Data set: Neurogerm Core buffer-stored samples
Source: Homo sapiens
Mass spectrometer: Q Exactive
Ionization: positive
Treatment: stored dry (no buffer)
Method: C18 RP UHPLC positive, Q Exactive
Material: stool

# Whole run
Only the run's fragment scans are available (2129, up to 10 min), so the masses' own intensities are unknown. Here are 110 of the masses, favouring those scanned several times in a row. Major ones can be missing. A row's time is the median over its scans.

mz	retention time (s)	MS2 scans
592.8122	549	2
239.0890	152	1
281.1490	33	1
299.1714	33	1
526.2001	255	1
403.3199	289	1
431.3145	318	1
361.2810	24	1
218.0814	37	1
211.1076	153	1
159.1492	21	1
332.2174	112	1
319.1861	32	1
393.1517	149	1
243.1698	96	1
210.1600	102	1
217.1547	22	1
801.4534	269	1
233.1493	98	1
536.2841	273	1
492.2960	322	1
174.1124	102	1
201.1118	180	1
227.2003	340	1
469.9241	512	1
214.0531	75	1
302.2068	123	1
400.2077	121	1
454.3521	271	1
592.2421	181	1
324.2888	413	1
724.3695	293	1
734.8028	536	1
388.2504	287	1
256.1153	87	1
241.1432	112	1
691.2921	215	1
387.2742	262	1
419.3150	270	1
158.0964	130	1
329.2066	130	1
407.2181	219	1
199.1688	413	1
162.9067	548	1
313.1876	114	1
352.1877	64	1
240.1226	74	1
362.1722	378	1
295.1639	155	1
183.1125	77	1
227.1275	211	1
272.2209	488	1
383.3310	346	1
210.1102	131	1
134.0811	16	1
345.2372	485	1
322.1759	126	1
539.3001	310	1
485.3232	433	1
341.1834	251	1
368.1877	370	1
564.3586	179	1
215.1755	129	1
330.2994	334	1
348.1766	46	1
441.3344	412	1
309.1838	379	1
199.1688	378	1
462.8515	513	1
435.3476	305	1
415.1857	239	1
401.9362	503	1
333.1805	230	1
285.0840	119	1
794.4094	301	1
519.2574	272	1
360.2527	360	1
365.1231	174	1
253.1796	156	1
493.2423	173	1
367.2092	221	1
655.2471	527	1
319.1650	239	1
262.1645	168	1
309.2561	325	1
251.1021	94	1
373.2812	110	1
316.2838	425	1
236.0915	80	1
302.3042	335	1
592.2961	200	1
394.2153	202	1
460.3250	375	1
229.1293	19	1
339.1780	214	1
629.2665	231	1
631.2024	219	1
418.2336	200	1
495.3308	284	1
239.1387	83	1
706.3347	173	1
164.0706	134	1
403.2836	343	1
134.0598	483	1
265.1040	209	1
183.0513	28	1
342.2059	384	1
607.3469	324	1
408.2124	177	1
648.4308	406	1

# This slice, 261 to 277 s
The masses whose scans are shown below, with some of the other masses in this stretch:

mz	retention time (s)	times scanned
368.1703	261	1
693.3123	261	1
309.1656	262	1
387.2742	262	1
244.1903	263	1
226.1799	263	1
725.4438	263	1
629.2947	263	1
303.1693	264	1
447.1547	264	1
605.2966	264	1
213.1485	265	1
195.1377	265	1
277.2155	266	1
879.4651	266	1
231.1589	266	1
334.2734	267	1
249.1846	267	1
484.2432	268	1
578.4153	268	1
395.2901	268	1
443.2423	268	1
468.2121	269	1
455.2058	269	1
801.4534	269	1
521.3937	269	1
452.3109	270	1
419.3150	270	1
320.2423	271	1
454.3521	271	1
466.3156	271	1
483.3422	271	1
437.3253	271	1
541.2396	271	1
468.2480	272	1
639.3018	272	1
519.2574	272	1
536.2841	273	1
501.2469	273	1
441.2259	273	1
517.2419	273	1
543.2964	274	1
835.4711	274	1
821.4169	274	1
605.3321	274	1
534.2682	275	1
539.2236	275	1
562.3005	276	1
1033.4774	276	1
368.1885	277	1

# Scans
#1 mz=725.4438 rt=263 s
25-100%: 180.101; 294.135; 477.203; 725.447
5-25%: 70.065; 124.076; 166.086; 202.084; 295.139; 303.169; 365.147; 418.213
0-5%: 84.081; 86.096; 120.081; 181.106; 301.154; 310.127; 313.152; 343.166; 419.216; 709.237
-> Fragments with one fitting formula: 124.076 C7H10NO+, 120.081 C8H10N+, 86.096 C5H12N+, 84.081 C5H10N+, 70.065 C4H8N+. No confident formula. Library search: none.

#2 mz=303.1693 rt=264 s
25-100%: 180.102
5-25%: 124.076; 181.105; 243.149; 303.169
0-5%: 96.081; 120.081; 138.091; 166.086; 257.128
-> Ion C17H23N2O3+, likely [M+H]+ of C17H22N2O3; structure open. Likely class: Tetrapyrroles and derivatives.
Structure candidates for C17H22N2O3 [M+H]+, most likely first:
- CCC1=C(C)C(=O)NC1=Cc1[nH]c(C)c(CCC(=O)O)c1C 0.17
- CCC1=C(C)C(=O)NC1=Cc1[nH]c(C)c(CC(=O)OC)c1C 0.04
- C=CC1=C(C)C(Cc2[nH]cc(CCC(=O)OC)c2C)NC1=O 0.04
- none of these 0.75
Assigned peaks:
- m/z 303.169 precursor
- m/z 243.149 C15H19N2O+ (C2H4O2 lost)
- m/z 180.102 C10H14NO2+
- m/z 124.076 C7H10NO+

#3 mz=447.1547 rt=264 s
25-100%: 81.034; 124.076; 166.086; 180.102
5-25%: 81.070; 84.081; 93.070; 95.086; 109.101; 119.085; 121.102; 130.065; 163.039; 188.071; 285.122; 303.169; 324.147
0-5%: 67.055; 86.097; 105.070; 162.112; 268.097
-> Fragments with one fitting formula: 130.065 C9H8N+, 124.076 C7H10NO+, 121.102 C9H13+, 119.085 C9H11+, 109.101 C8H13+, 95.086 C7H11+, 93.070 C7H9+, 84.081 C5H10N+, 81.070 C6H9+, 81.034 C5H5O+. Candidate ion formulas, none certain: C25H23N2O6+ 0.28. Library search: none.

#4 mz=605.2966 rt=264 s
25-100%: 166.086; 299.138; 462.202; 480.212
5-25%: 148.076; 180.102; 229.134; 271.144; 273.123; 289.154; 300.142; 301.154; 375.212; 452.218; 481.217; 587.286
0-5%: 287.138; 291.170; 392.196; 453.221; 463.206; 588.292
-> Ion C33H41N4O7+, likely [M+H]+ of C33H40N4O7; structure open. Likely class: Tetrapyrroles and derivatives.
Assigned peaks:
- m/z 587.286 C33H39N4O6+ (H2O lost)
- m/z 480.212 C26H30N3O6+
- m/z 462.202 C26H28N3O5+
- m/z 452.218 C25H30N3O5+
- m/z 392.196 C23H26N3O3+
- m/z 301.154 C17H21N2O3+
- m/z 299.138 C17H19N2O3+
- m/z 289.154 C16H21N2O3+
- m/z 273.123 C15H17N2O3+
- m/z 271.144 C16H19N2O2+
- m/z 229.134 C14H17N2O+
- m/z 180.102 C10H14NO2+
- m/z 166.086 C9H12NO2+
- m/z 148.076 C9H10NO+

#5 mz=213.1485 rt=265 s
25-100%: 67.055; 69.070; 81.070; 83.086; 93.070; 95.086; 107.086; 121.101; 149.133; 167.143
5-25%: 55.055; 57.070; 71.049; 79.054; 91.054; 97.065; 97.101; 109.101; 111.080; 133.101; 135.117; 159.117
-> Composition C12H21O3+; not identified further.
Assigned peaks:
- m/z 167.143 C11H19O+ (CH2O2 lost)
- m/z 159.117 C12H15+ (3 H2O lost)
- m/z 149.133 C11H17+ (CH2O2 + H2O lost)
- m/z 135.117 C10H15+ (C2H6O3 lost)
- m/z 133.101 C10H13+
- m/z 121.101 C9H13+ (C3H8O3 lost)
- m/z 111.080 C7H11O+
- m/z 109.101 C8H13+
- m/z 107.086 C8H11+
- m/z 97.101 C7H13+
- m/z 97.065 C6H9O+
- m/z 95.086 C7H11+
- m/z 93.070 C7H9+
- m/z 91.054 C7H7+
- m/z 83.086 C6H11+
- m/z 81.070 C6H9+
- m/z 79.054 C6H7+
- m/z 71.049 C4H7O+
- m/z 69.070 C5H9+
- m/z 67.055 C5H7+
- m/z 57.070 C4H9+
- m/z 55.055 C4H7+

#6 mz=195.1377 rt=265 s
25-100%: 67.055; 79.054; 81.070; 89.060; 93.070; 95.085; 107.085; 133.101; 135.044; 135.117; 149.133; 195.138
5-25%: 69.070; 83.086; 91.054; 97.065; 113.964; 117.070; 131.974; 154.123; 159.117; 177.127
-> Composition C12H19O2+; not identified further.
Assigned peaks:
- m/z 195.138 precursor
- m/z 177.127 C12H17O+ (H2O lost)
- m/z 159.117 C12H15+ (2 H2O lost)
- m/z 149.133 C11H17+ (CH2O2 lost)
- m/z 135.117 C10H15+ (C2H4O2 lost)
- m/z 133.101 C10H13+ (C2H6O2 lost)
- m/z 117.070 C9H9+
- m/z 107.085 C8H11+ (C4H8O2 lost)
- m/z 97.065 C6H9O+ (C6H10O lost)
- m/z 95.085 C7H11+
- m/z 93.070 C7H9+
- m/z 91.054 C7H7+
- m/z 83.086 C6H11+
- m/z 81.070 C6H9+
- m/z 79.054 C6H7+
- m/z 69.070 C5H9+
- m/z 67.055 C5H7+

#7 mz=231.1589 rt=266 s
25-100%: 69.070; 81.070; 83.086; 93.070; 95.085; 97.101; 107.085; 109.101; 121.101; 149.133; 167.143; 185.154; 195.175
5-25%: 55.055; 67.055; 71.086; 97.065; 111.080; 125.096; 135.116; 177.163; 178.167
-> Ion C12H23O4+, likely [M+H]+ of C12H22O4; structure open. Likely class: Fatty Acyls.
Structure candidates for C12H22O4 [M+H]+, most likely first:
- Dodecanedioic acid, O=C(O)CCCCCCCCCCC(=O)O 0.39
- none of these 0.61
Assigned peaks:
- m/z 185.154 C11H21O2+ (CH2O2 lost)
- m/z 167.143 C11H19O+ (CH2O2 + H2O lost)
- m/z 149.133 C11H17+
- m/z 135.116 C10H15+
- m/z 125.096 C8H13O+
- m/z 121.101 C9H13+
- m/z 111.080 C7H11O+
- m/z 109.101 C8H13+
- m/z 107.085 C8H11+
- m/z 97.101 C7H13+
- m/z 97.065 C6H9O+
- m/z 95.085 C7H11+
- m/z 93.070 C7H9+
- m/z 83.086 C6H11+
- m/z 81.070 C6H9+
- m/z 71.086 C5H11+
- m/z 69.070 C5H9+
- m/z 67.055 C5H7+
- m/z 55.055 C4H7+

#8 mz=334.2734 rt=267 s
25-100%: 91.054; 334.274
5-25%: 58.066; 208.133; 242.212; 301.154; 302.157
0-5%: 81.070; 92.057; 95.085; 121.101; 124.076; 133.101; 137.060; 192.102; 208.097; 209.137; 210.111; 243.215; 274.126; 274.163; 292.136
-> Ion C21H36NO2+, likely [M]+ of C21H36NO2; structure open. Likely class: Benzene and substituted derivatives.
Structure candidates for C21H36NO2 [M]+, most likely first:
- C[N+](C)(CCCCCCCCCCCC(=O)O)Cc1ccccc1 (in silico) 0.20
- none of these 0.80
Assigned peaks:
- m/z 334.274 precursor
- m/z 242.212 C14H28NO2+ (C7H8 lost)
- m/z 208.133 C12H18NO2+
- m/z 124.076 C7H10NO+
- m/z 91.054 C7H7+
- m/z 81.070 C6H9+
- m/z 58.066 C3H8N+

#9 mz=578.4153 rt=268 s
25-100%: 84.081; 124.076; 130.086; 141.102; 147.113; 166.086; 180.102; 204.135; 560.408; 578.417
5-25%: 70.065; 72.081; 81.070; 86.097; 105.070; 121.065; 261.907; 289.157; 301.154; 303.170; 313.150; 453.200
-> Tentative composition C32H56N3O6+.
Structure candidates for C32H55N3O6 [M+H]+, most likely first:
- CC(CCC(=O)NCC(=O)NC(CCCCN)C(=O)O)C1CCC2C3CCC4CC(O)CCC4(C)C3CC(O)C12C 0.10
- none of these 0.90
Assigned peaks:
- m/z 578.417 precursor
- m/z 560.408 C32H54N3O5+ (H2O lost)
- m/z 303.170 C17H23N2O3+
- m/z 301.154 C17H21N2O3+
- m/z 204.135 C8H18N3O3+
- m/z 180.102 C10H14NO2+
- m/z 166.086 C9H12NO2+
- m/z 147.113 C6H15N2O2+
- m/z 141.102 C7H13N2O+
- m/z 130.086 C6H12NO2+
- m/z 124.076 C7H10NO+
- m/z 121.065 C8H9O+
- m/z 105.070 C8H9+
- m/z 86.097 C5H12N+
- m/z 84.081 C5H10N+
- m/z 81.070 C6H9+
- m/z 72.081 C4H10N+
- m/z 70.065 C4H8N+

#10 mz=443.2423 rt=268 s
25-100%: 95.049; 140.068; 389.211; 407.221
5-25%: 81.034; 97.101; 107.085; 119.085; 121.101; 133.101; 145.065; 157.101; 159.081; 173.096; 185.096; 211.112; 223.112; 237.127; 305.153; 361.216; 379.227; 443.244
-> Composition C26H35O6+; not identified further.
Assigned peaks:
- m/z 443.244 precursor
- m/z 407.221 C26H31O4+ (2 H2O lost)
- m/z 389.211 C26H29O3+ (3 H2O lost)
- m/z 379.227 C25H31O3+ (CH2O2 + H2O lost)
- m/z 361.216 C25H29O2+
- m/z 237.127 C17H17O+
- m/z 223.112 C16H15O+
- m/z 211.112 C15H15O+
- m/z 185.096 C13H13O+
- m/z 173.096 C12H13O+
- m/z 159.081 C11H11O+
- m/z 157.101 C12H13+
- m/z 145.065 C10H9O+
- m/z 133.101 C10H13+
- m/z 121.101 C9H13+
- m/z 119.085 C9H11+
- m/z 107.085 C8H11+
- m/z 97.101 C7H13+
- m/z 95.049 C6H7O+
- m/z 81.034 C5H5O+

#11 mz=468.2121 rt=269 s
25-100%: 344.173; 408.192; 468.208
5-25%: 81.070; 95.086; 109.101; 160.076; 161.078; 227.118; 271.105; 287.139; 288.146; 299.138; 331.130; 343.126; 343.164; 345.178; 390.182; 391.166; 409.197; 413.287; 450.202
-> Neutral losses: C2H4O2 to 408.192. Fragments with one fitting formula: 109.101 C8H13+, 95.086 C7H11+, 81.070 C6H9+. No confident formula. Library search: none.

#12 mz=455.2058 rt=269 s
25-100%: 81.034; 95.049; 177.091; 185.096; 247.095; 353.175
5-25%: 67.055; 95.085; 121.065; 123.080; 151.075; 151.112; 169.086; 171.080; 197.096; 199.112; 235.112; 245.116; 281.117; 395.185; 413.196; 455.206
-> Composition C26H31O7+; not identified further.
Assigned peaks:
- m/z 455.206 precursor
- m/z 413.196 C24H29O6+ (C2H2O lost)
- m/z 395.185 C24H27O5+ (C2H4O2 lost)
- m/z 353.175 C22H25O4+
- m/z 281.117 C18H17O3+
- m/z 247.095 C14H15O4+
- m/z 245.116 C15H17O3+
- m/z 235.112 C17H15O+
- m/z 199.112 C14H15O+
- m/z 197.096 C14H13O+
- m/z 185.096 C13H13O+
- m/z 177.091 C11H13O2+
- m/z 171.080 C12H11O+
- m/z 169.086 C9H13O3+
- m/z 151.112 C10H15O+
- m/z 151.075 C9H11O2+
- m/z 123.080 C8H11O+
- m/z 121.065 C8H9O+
- m/z 95.085 C7H11+
- m/z 95.049 C6H7O+
- m/z 81.034 C5H5O+
- m/z 67.055 C5H7+

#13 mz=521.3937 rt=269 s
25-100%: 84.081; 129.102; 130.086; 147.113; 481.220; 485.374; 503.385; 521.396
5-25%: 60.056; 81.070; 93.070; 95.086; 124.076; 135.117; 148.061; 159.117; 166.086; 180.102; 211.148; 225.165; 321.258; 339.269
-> Ion C30H53N2O5+, likely [M+H]+ of C30H52N2O5; structure open. Likely class: Steroids and steroid derivatives.
Assigned peaks:
- m/z 521.396 precursor
- m/z 503.385 C30H51N2O4+ (H2O lost)
- m/z 485.374 C30H49N2O3+ (2 H2O lost)
- m/z 225.165 C17H21+
- m/z 211.148 C16H19+
- m/z 180.102 C10H14NO2+
- m/z 166.086 C9H12NO2+
- m/z 159.117 C12H15+
- m/z 148.061 C5H10NO4+
- m/z 147.113 C6H15N2O2+
- m/z 135.117 C10H15+
- m/z 130.086 C6H12NO2+
- m/z 129.102 C6H13N2O+
- m/z 124.076 C7H10NO+
- m/z 95.086 C7H11+
- m/z 93.070 C7H9+
- m/z 84.081 C5H10N+
- m/z 81.070 C6H9+

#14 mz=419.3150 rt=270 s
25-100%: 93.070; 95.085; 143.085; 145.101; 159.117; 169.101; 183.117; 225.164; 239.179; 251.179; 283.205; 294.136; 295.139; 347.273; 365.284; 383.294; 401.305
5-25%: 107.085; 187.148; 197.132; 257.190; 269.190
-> Composition C26H43O4+; not identified further. Likely class: Steroids and steroid derivatives.
Assigned peaks:
- m/z 401.305 C26H41O3+ (H2O lost)
- m/z 383.294 C26H39O2+ (2 H2O lost)
- m/z 365.284 C26H37O+ (3 H2O lost)
- m/z 347.273 C26H35+
- m/z 257.190 C18H25O+
- m/z 225.164 C17H21+
- m/z 197.132 C15H17+
- m/z 187.148 C14H19+
- m/z 183.117 C14H15+
- m/z 169.101 C13H13+
- m/z 159.117 C12H15+
- m/z 145.101 C11H13+
- m/z 143.085 C11H11+
- m/z 107.085 C8H11+
- m/z 95.085 C7H11+
- m/z 93.070 C7H9+

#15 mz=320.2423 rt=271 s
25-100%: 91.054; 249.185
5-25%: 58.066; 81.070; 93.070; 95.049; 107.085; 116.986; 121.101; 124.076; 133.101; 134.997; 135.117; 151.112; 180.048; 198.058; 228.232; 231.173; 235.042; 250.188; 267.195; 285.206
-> Ion C16H34NO5+, likely [M+NH4]+ of C16H30O5; structure open.
Assigned peaks:
- m/z 285.206 C16H29O4+ (H2O + NH3 lost)
- m/z 267.195 C16H27O3+ (2 H2O + NH3 lost)
- m/z 249.185 C16H25O2+
- m/z 231.173 C16H23O+
- m/z 228.232 C14H30NO+ (C2H4O4 lost)
- m/z 151.112 C10H15O+
- m/z 135.117 C10H15+
- m/z 133.101 C10H13+
- m/z 121.101 C9H13+
- m/z 107.085 C8H11+
- m/z 95.049 C6H7O+
- m/z 93.070 C7H9+
- m/z 91.054 C7H7+
- m/z 81.070 C6H9+

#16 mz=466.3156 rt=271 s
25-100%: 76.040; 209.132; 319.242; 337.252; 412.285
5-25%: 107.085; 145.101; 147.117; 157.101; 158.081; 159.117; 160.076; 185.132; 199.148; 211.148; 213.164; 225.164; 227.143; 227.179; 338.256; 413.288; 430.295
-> C26H43NO6, seen as [M+H]+. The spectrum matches glycocholic acid, CC(CCC(=O)NCC(=O)O)C1CCC2C3C(O)CC4CC(O)CCC4(C)C3CC(O)C12C (MSI level 2). Class: Steroids and steroid derivatives.
Assigned peaks:
- m/z 430.295 C26H40NO4+ (2 H2O lost)
- m/z 412.285 C26H38NO3+ (3 H2O lost)
- m/z 337.252 C24H33O+
- m/z 319.242 C24H31+
- m/z 227.179 C17H23+
- m/z 227.143 C16H19O+
- m/z 225.164 C17H21+
- m/z 213.164 C16H21+
- m/z 211.148 C16H19+
- m/z 209.132 C16H17+
- m/z 199.148 C15H19+
- m/z 185.132 C14H17+
- m/z 159.117 C12H15+
- m/z 158.081 C7H12NO3+
- m/z 157.101 C12H13+
- m/z 147.117 C11H15+
- m/z 145.101 C11H13+
- m/z 107.085 C8H11+
- m/z 76.040 C2H6NO2+

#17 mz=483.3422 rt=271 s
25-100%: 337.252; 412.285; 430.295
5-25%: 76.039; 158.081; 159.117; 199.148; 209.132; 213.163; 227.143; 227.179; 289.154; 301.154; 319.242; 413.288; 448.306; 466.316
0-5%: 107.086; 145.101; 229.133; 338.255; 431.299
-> Comes out with scan 16, and the two masses fit one molecule, C26H43NO6, as [M+H]+ there and [M+NH4]+ here. C26H43NO6, [M+NH4]+: glycocholic acid or an isomer (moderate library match). C1C2C(C(O)CC3CC(O)CCC32C)C2CCC(C(C)CCC(=O)NCC(=O)O)C2(C)C1O. Belongs to Lipids and lipid-like molecules > Steroids and steroid derivatives.
Assigned peaks:
- m/z 430.295 C26H40NO4+ (2 H2O + NH3 lost)
- m/z 412.285 C26H38NO3+
- m/z 337.252 C24H33O+
- m/z 319.242 C24H31+
- m/z 227.179 C17H23+
- m/z 227.143 C16H19O+
- m/z 213.163 C16H21+
- m/z 209.132 C16H17+
- m/z 199.148 C15H19+
- m/z 159.117 C12H15+
- m/z 158.081 C7H12NO3+
- m/z 145.101 C11H13+
- m/z 107.086 C8H11+
- m/z 76.039 C2H6NO2+

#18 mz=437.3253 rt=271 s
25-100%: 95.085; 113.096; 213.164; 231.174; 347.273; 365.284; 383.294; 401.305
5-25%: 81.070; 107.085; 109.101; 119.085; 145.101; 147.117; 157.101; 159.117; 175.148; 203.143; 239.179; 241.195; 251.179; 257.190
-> Ion C26H45O5+, likely [M+H]+ of C26H44O5; structure open. Likely class: Steroids and steroid derivatives.
Assigned peaks:
- m/z 401.305 C26H41O3+ (2 H2O lost)
- m/z 383.294 C26H39O2+ (3 H2O lost)
- m/z 365.284 C26H37O+
- m/z 347.273 C26H35+
- m/z 239.179 C18H23+
- m/z 231.174 C16H23O+
- m/z 213.164 C16H21+
- m/z 203.143 C14H19O+
- m/z 175.148 C13H19+
- m/z 159.117 C12H15+
- m/z 157.101 C12H13+
- m/z 147.117 C11H15+
- m/z 145.101 C11H13+
- m/z 119.085 C9H11+
- m/z 113.096 C7H13O+
- m/z 109.101 C8H13+
- m/z 107.085 C8H11+
- m/z 95.085 C7H11+
- m/z 81.070 C6H9+

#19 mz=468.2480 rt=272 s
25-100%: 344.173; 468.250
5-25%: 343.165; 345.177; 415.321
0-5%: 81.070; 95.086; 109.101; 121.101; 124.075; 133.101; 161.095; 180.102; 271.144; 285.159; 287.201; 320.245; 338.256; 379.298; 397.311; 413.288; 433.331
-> Tentative composition C26H34N3O5+. May be an in-source fragment.
Assigned peaks:
- m/z 468.250 precursor
- m/z 344.173 C19H24N2O4+•
- m/z 343.165 C19H23N2O4+
- m/z 271.144 C16H19N2O2+
- m/z 109.101 C8H13+

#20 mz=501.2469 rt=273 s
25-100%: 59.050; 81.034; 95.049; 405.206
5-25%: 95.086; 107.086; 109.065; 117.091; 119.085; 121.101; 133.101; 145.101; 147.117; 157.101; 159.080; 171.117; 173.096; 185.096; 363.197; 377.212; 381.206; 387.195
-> Ion C28H37O8+, likely [M+H]+ of C28H36O8; structure open.
Assigned peaks:
- m/z 405.206 C26H29O4+
- m/z 387.195 C26H27O3+
- m/z 381.206 C24H29O4+
- m/z 377.212 C25H29O3+
- m/z 363.197 C24H27O3+
- m/z 185.096 C13H13O+
- m/z 173.096 C12H13O+
- m/z 171.117 C13H15+
- m/z 159.080 C11H11O+
- m/z 157.101 C12H13+
- m/z 147.117 C11H15+
- m/z 145.101 C11H13+
- m/z 133.101 C10H13+
- m/z 121.101 C9H13+
- m/z 119.085 C9H11+
- m/z 117.091 C6H13O2+
- m/z 109.065 C7H9O+
- m/z 107.086 C8H11+
- m/z 95.086 C7H11+
- m/z 95.049 C6H7O+
- m/z 81.034 C5H5O+
- m/z 59.050 C3H7O+

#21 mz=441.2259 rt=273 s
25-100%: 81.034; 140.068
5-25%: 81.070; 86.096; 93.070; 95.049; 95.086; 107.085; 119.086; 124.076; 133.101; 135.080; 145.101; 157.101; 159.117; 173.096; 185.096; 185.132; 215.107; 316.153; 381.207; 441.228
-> Composition C26H33O6+; not identified further.
Assigned peaks:
- m/z 441.228 precursor
- m/z 381.207 C24H29O4+ (C2H4O2 lost)
- m/z 215.107 C14H15O2+
- m/z 185.132 C14H17+
- m/z 185.096 C13H13O+
- m/z 173.096 C12H13O+
- m/z 159.117 C12H15+
- m/z 157.101 C12H13+
- m/z 145.101 C11H13+
- m/z 135.080 C9H11O+
- m/z 133.101 C10H13+
- m/z 119.086 C9H11+
- m/z 107.085 C8H11+
- m/z 95.086 C7H11+
- m/z 95.049 C6H7O+
- m/z 93.070 C7H9+
- m/z 81.070 C6H9+
- m/z 81.034 C5H5O+

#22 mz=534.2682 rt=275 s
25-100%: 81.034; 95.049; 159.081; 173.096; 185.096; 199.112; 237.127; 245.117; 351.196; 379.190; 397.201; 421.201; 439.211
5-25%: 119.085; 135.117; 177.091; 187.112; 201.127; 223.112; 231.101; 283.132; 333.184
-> Ion C28H40NO9+, likely [M+NH4]+ of C28H36O9; structure open.
Assigned peaks:
- m/z 439.211 C26H31O6+
- m/z 421.201 C26H29O5+
- m/z 397.201 C24H29O5+
- m/z 351.196 C23H27O3+
- m/z 283.132 C18H19O3+
- m/z 245.117 C15H17O3+
- m/z 237.127 C17H17O+
- m/z 231.101 C14H15O3+
- m/z 223.112 C16H15O+
- m/z 201.127 C14H17O+
- m/z 199.112 C14H15O+
- m/z 187.112 C13H15O+
- m/z 185.096 C13H13O+
- m/z 177.091 C11H13O2+
- m/z 173.096 C12H13O+
- m/z 159.081 C11H11O+
- m/z 135.117 C10H15+
- m/z 119.085 C9H11+
- m/z 95.049 C6H7O+
- m/z 81.034 C5H5O+

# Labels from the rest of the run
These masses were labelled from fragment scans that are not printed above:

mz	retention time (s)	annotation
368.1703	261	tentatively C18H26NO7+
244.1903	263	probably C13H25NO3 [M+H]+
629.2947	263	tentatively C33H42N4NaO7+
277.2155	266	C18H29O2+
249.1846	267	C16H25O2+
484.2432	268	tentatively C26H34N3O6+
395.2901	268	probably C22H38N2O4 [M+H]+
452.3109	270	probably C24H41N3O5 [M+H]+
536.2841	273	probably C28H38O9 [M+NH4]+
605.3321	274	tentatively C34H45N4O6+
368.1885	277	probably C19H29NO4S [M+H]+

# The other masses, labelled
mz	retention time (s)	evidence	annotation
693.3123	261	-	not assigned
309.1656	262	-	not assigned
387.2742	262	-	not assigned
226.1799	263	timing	probably [M+H-H2O]+ of the molecule that gives 244.1903 (C13H25NO3)
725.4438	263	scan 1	not assigned
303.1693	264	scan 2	probably C17H22N2O3 [M+H]+
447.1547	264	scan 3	not assigned
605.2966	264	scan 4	probably C33H40N4O7 [M+H]+
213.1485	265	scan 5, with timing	probably [M+H-H2O]+ of the molecule that gives 231.1589 (C12H22O4)
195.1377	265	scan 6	C12H19O2+
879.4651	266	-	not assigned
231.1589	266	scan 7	probably C12H22O4 [M+H]+
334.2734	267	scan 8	probably C21H36NO2 [M]+
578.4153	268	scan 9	tentatively C32H56N3O6+
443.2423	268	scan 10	C26H35O6+
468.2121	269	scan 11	not assigned
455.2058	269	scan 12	C26H31O7+
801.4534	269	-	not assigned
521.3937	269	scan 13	probably C30H52N2O5 [M+H]+
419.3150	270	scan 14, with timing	probably [M+H-H2O]+ of the molecule that gives 437.3253 (C26H44O5)
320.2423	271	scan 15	probably C16H30O5 [M+NH4]+
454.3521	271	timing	probably [M+NH4]+ of the molecule that gives 437.3253 (C26H44O5)
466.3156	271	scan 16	putatively glycocholic acid, C26H43NO6 [M+H]+
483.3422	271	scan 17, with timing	probably [M+NH4]+ of the molecule that gives 466.3156 (putatively glycocholic acid)
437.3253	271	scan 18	probably C26H44O5 [M+H]+
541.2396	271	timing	probably [M+Na]+ of the molecule that gives 536.2841 (C28H38O9)
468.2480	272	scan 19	tentatively C26H34N3O5+
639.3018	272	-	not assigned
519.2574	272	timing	probably [M+H]+ of the molecule that gives 536.2841 (C28H38O9)
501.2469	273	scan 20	probably C28H36O8 [M+H]+
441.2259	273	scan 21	C26H33O6+
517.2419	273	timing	probably [M+H]+ of the molecule that gives 534.2682 (C28H36O9)
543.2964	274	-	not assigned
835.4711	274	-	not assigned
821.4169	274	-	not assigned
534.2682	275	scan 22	probably C28H36O9 [M+NH4]+
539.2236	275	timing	probably [M+Na]+ of the molecule that gives 534.2682 (C28H36O9)
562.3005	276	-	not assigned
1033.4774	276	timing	probably [2M+H]+ of the molecule that gives 534.2682 (C28H36O9)

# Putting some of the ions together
- At 263 s, 2 masses probably come from one molecule, C13H25NO3: 244.1903 [M+H]+ and 226.1799 [M+H-H2O]+.
- At 266 s, 2 masses probably come from one molecule, C12H22O4: 231.1589 [M+H]+ and 213.1485 [M+H-H2O]+.
- At 271 s, 2 masses probably come from one molecule, putatively glycocholic acid (C26H43NO6): 466.3156 [M+H]+ and 483.3422 [M+NH4]+.
- At 271 s, 3 masses probably come from one molecule, C26H44O5: 437.3253 [M+H]+, 454.3521 [M+NH4]+ and 419.3150 [M+H-H2O]+.
- At 273 s, 3 masses probably come from one molecule, C28H38O9: 536.2841 [M+NH4]+, 519.2574 [M+H]+ and 541.2396 [M+Na]+.
- At 275 s, 4 masses probably come from one molecule, C28H36O9: 534.2682 [M+NH4]+, 517.2419 [M+H]+, 539.2236 [M+Na]+ and 1033.4774 [2M+H]+.